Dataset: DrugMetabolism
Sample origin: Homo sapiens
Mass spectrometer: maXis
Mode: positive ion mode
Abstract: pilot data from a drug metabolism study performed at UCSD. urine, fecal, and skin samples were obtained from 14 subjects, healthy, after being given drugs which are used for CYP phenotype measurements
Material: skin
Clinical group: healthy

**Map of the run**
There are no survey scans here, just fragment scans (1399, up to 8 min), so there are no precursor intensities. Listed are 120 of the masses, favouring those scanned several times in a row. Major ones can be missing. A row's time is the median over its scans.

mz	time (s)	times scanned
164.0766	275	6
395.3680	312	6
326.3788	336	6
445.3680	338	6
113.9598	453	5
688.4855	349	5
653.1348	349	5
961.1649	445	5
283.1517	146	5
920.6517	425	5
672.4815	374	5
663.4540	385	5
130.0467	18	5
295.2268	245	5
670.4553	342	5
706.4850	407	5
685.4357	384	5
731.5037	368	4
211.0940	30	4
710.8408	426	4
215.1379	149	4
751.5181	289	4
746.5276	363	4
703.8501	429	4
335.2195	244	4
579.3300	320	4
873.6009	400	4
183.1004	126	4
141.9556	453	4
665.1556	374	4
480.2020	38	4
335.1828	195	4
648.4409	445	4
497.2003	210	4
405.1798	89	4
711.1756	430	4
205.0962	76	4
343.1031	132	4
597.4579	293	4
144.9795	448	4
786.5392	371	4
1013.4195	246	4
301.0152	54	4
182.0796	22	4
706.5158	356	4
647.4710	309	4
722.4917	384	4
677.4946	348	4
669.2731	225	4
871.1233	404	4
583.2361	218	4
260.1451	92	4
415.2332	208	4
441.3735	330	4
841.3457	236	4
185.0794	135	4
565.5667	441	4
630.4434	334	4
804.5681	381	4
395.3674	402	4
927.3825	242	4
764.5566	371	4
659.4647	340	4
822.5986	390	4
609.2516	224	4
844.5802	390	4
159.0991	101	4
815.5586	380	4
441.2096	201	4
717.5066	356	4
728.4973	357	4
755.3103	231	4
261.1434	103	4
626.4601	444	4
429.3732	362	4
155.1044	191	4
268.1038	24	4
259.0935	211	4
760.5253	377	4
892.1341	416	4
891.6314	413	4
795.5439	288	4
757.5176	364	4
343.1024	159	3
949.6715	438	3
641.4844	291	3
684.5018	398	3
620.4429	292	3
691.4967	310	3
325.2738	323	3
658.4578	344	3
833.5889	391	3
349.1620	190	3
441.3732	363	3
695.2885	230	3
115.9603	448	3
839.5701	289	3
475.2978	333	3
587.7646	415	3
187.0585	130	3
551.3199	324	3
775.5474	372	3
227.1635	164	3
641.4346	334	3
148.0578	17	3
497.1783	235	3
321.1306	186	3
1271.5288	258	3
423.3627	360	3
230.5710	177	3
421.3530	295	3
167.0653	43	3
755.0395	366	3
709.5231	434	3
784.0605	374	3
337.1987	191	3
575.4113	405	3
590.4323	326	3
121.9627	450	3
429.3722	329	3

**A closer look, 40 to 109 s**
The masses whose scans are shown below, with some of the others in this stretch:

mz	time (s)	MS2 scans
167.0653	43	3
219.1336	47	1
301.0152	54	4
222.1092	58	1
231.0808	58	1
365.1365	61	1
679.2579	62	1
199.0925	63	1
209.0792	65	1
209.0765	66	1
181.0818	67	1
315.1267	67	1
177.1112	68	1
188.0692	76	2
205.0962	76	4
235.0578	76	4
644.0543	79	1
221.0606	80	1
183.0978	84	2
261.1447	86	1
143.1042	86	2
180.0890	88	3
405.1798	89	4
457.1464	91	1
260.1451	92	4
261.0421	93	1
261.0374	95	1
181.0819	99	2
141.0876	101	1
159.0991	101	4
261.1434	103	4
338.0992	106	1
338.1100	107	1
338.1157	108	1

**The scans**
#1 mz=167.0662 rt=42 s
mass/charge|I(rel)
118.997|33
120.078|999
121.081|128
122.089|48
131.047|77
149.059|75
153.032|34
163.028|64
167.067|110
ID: Tentative composition C4H11N2O5+. This ion alone may not settle the call. Some main peaks are unassigned, so the spectrum may be mixed.

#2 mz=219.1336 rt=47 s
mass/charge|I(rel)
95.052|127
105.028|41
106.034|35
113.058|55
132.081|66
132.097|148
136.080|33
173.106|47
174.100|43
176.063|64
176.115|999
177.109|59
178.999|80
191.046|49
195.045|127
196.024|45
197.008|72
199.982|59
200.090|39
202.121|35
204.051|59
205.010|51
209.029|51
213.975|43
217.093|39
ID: Ion C9H19N2O4+, likely [M+H]+ of C9H18N2O4; structure open. Likely class: Carboxylic acids and derivatives. This scan alone may not settle the call.
Peak assignments: 105.028 C2H5N2O3+ | 113.058 C6H9O2+ | 177.109 C8H17O4+ (CH2N2 lost)
Structure candidates for C9H18N2O4 [M+H]+, most likely first: Serylleucine, CC(C)CC(NC(=O)C(N)CO)C(=O)O 18% | something else 82%

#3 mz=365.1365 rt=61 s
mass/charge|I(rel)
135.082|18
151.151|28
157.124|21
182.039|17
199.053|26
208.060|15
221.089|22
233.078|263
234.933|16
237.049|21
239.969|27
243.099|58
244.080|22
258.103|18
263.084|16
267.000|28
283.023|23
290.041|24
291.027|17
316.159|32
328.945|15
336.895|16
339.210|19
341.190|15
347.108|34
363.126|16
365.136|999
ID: Tentatively Di(propylene glycol) dibenzoate, CC(COCC(C)OC(=O)c1ccccc1)OC(=O)c1ccccc1 (C20H22O5, [M+Na]+). Likely class: Benzene and substituted derivatives. This ion alone may not settle the call.
Peak assignments: 237.049 C13H10NaO3+ | 365.136 precursor

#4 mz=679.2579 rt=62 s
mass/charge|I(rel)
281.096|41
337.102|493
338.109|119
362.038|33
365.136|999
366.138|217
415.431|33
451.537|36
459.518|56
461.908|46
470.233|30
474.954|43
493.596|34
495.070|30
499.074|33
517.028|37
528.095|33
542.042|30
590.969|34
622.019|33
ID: Ranked ion formulas (unconfirmed): C33H43O15+, score 0.35.

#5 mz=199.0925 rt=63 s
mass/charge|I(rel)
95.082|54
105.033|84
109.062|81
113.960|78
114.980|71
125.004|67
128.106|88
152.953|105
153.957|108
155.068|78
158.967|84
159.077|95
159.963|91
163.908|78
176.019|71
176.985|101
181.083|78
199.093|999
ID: Tentative composition C8H16NaO4+. This ion alone may not settle the call.

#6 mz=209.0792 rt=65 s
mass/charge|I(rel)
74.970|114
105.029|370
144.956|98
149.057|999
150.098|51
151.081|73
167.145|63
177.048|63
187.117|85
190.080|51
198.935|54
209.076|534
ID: Tentative composition C9H14NaO4+. This scan alone may not settle the call.
Peak assignments: 105.029 C5H6NaO+ | 149.057 C7H10NaO2+ (C2H4O2 lost) | 209.076 precursor

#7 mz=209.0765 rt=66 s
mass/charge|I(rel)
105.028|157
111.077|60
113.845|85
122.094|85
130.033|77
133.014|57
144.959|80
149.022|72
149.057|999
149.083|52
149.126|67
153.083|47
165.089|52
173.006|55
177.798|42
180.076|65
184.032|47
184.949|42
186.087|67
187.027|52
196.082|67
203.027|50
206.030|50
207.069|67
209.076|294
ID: Tentative composition C9H14NaO4+. This scan alone may not settle the call.
Peak assignments: 111.077 C5H12NaO+ (C4H2O3 lost) | 149.057 C7H10NaO2+ (C2H4O2 lost) | 165.089 C8H14NaO2+ (CO2 lost)

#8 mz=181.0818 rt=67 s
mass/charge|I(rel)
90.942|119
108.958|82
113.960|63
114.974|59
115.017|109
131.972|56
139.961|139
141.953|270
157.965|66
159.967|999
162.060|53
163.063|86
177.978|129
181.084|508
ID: Tentative composition C8H14NaO3+. This ion alone may not settle the call. Some main peaks are unassigned, so the spectrum may be mixed.

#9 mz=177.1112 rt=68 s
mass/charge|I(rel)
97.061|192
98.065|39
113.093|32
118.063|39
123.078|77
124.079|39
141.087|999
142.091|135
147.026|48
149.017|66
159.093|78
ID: The ion is C8H17O4+. This scan alone may not settle the call.

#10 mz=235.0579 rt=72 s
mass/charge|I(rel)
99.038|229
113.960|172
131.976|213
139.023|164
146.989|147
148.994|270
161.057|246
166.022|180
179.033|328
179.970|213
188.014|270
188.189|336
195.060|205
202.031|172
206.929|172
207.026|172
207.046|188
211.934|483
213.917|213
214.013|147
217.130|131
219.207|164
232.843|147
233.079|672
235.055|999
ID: The ion is C10H12NaO5+. This ion alone may not settle the call.

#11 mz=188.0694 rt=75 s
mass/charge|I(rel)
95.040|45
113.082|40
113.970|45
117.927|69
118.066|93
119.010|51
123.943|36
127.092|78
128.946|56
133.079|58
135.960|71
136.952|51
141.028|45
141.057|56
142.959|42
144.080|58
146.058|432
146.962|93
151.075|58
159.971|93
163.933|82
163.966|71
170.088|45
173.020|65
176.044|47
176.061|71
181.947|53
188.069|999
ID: Tentative composition C11H10NO2+.

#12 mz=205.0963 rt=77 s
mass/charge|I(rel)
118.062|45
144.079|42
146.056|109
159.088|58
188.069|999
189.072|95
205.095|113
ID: Tryptophan, C11H12N2O2, [M+H]+, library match (level 2). SMILES c1cccc2c(CC(N)C(=O)O)c[nH]c12 The spectrum does not separate it from O=C(O)CNCc1c[nH]c2ccccc12. Class: Indoles and derivatives.
Peak assignments: 144.079 C10H10N+ (CH3NO2 lost) | 188.069 C11H10NO2+ (NH3 lost) | 205.095 precursor

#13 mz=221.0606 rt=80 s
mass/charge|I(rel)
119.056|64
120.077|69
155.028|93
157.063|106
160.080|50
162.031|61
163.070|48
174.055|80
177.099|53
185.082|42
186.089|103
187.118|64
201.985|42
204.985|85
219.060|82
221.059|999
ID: The ion is C10H10ClN4+. This scan alone may not settle the call.

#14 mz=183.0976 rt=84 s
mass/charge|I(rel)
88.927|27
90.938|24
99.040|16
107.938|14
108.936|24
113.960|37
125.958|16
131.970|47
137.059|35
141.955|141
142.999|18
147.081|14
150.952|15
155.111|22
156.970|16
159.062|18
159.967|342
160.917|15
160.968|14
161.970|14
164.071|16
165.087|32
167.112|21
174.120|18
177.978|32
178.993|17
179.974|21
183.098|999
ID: Reads as inorganic or metal-containing ion. This scan alone may not settle the call.

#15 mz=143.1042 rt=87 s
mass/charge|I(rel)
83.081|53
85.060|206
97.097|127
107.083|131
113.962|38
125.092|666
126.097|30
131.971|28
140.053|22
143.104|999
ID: Tentative composition C6H16NaO2+. This ion alone may not settle the call.
Peak assignments: 125.092 C6H14NaO+ (H2O lost) | 143.104 precursor

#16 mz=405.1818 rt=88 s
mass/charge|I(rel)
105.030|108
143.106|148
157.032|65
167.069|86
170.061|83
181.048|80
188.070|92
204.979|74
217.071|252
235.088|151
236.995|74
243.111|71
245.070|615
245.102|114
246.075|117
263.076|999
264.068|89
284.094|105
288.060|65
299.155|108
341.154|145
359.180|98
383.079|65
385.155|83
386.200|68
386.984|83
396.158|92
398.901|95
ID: Tentative composition C24H25N2O4+. This scan alone may not settle the call.
Peak assignments: 105.030 C2H5N2O3+ | 143.106 C8H15O2+ | 167.069 C9H11O3+ | 170.061 C11H8NO+ | 181.048 C9H9O4+ | 188.070 C11H10NO2+ | 243.111 C14H15N2O2+ | 245.070 C16H9N2O+ | 299.155 C21H19N2+

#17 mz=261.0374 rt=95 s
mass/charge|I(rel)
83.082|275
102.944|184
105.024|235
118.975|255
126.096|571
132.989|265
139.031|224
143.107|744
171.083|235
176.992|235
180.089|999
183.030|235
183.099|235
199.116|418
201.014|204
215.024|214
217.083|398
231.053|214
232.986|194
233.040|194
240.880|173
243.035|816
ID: Losses from the precursor: CO to 233.040, C2H4O2 to 201.014.

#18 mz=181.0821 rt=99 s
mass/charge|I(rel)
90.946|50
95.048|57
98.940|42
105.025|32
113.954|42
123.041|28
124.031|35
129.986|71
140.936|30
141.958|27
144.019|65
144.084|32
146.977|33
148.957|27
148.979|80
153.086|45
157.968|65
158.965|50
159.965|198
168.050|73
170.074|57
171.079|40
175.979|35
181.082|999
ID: Reads as inorganic or metal-containing ion. This scan alone may not settle the call.

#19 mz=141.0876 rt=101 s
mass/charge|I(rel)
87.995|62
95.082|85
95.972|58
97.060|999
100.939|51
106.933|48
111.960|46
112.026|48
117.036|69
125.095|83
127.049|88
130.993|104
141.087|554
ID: Tentative composition C6H14NaO2+. This scan alone may not settle the call. Some main peaks are unassigned, so the spectrum may be mixed.

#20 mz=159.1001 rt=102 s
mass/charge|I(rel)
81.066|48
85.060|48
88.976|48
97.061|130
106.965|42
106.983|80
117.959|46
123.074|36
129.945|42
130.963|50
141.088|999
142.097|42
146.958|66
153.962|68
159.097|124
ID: Tentative composition C8H15O3+. This scan alone may not settle the call.

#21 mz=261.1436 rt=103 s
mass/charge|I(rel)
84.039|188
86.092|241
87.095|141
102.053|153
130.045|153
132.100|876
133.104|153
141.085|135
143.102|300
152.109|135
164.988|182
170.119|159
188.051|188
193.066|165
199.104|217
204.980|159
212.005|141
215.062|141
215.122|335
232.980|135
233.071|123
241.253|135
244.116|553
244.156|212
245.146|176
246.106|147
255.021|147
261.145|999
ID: Tentatively gamma-Glutamylleucine, CC(C)CC(NC(=O)CCC(N)C(=O)O)C(=O)O or a related isomer (C11H20N2O5, [M+H]+).

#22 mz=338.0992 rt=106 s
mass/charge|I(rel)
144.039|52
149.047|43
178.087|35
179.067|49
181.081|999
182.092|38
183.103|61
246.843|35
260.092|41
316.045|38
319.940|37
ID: Ranked ion formulas (unconfirmed): C14H16N3O7+, score 0.16; C17H17NNaO5+, score 0.12.

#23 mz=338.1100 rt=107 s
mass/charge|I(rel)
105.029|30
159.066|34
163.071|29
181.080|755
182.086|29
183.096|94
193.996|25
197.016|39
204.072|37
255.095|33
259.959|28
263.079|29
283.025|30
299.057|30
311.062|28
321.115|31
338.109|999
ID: Unknown.

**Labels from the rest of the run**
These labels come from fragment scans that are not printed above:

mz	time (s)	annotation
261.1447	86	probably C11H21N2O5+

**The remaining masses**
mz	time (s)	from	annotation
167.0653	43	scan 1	tentatively C4H11N2O5+ (the spectrum may be mixed)
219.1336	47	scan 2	probably C9H18N2O4 [M+H]+
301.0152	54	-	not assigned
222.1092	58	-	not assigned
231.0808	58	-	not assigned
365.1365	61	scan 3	tentatively Di(propylene glycol) dibenzoate, C20H22O5 [M+Na]+, usually a lab contaminant
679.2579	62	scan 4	not assigned
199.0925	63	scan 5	tentatively C8H16NaO4+
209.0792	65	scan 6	tentatively C9H14NaO4+
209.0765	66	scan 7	tentatively C9H14NaO4+
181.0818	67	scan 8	tentatively C8H14NaO3+ (the spectrum may be mixed)
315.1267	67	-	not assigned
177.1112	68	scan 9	probably C8H17O4+
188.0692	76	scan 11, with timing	probably [M+H-NH3]+ of the molecule that gives 205.0962 (putatively Tryptophan or an isomer)
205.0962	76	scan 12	putatively Tryptophan or an isomer, C11H12N2O2 [M+H]+
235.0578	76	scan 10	probably C10H12NaO5+
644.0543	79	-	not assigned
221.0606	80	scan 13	probably C10H10ClN4+
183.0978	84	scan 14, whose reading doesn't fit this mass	not assigned
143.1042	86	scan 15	tentatively C6H16NaO2+
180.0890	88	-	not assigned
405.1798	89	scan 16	tentatively C24H25N2O4+
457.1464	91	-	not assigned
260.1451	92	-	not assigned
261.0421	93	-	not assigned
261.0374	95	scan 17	not assigned
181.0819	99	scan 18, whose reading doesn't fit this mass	not assigned
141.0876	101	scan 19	tentatively C6H14NaO2+ (the spectrum may be mixed)
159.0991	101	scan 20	tentatively C8H15O3+
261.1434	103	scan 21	tentatively gamma-Glutamylleucine or an isomer, C11H20N2O5 [M+H]+
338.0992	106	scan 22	not assigned
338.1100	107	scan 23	not assigned
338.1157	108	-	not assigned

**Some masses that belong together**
- At 76 s, 2 masses probably come from one molecule, putatively Tryptophan or an isomer (C11H12N2O2): 205.0962 [M+H]+ and 188.0692 [M+H-NH3]+.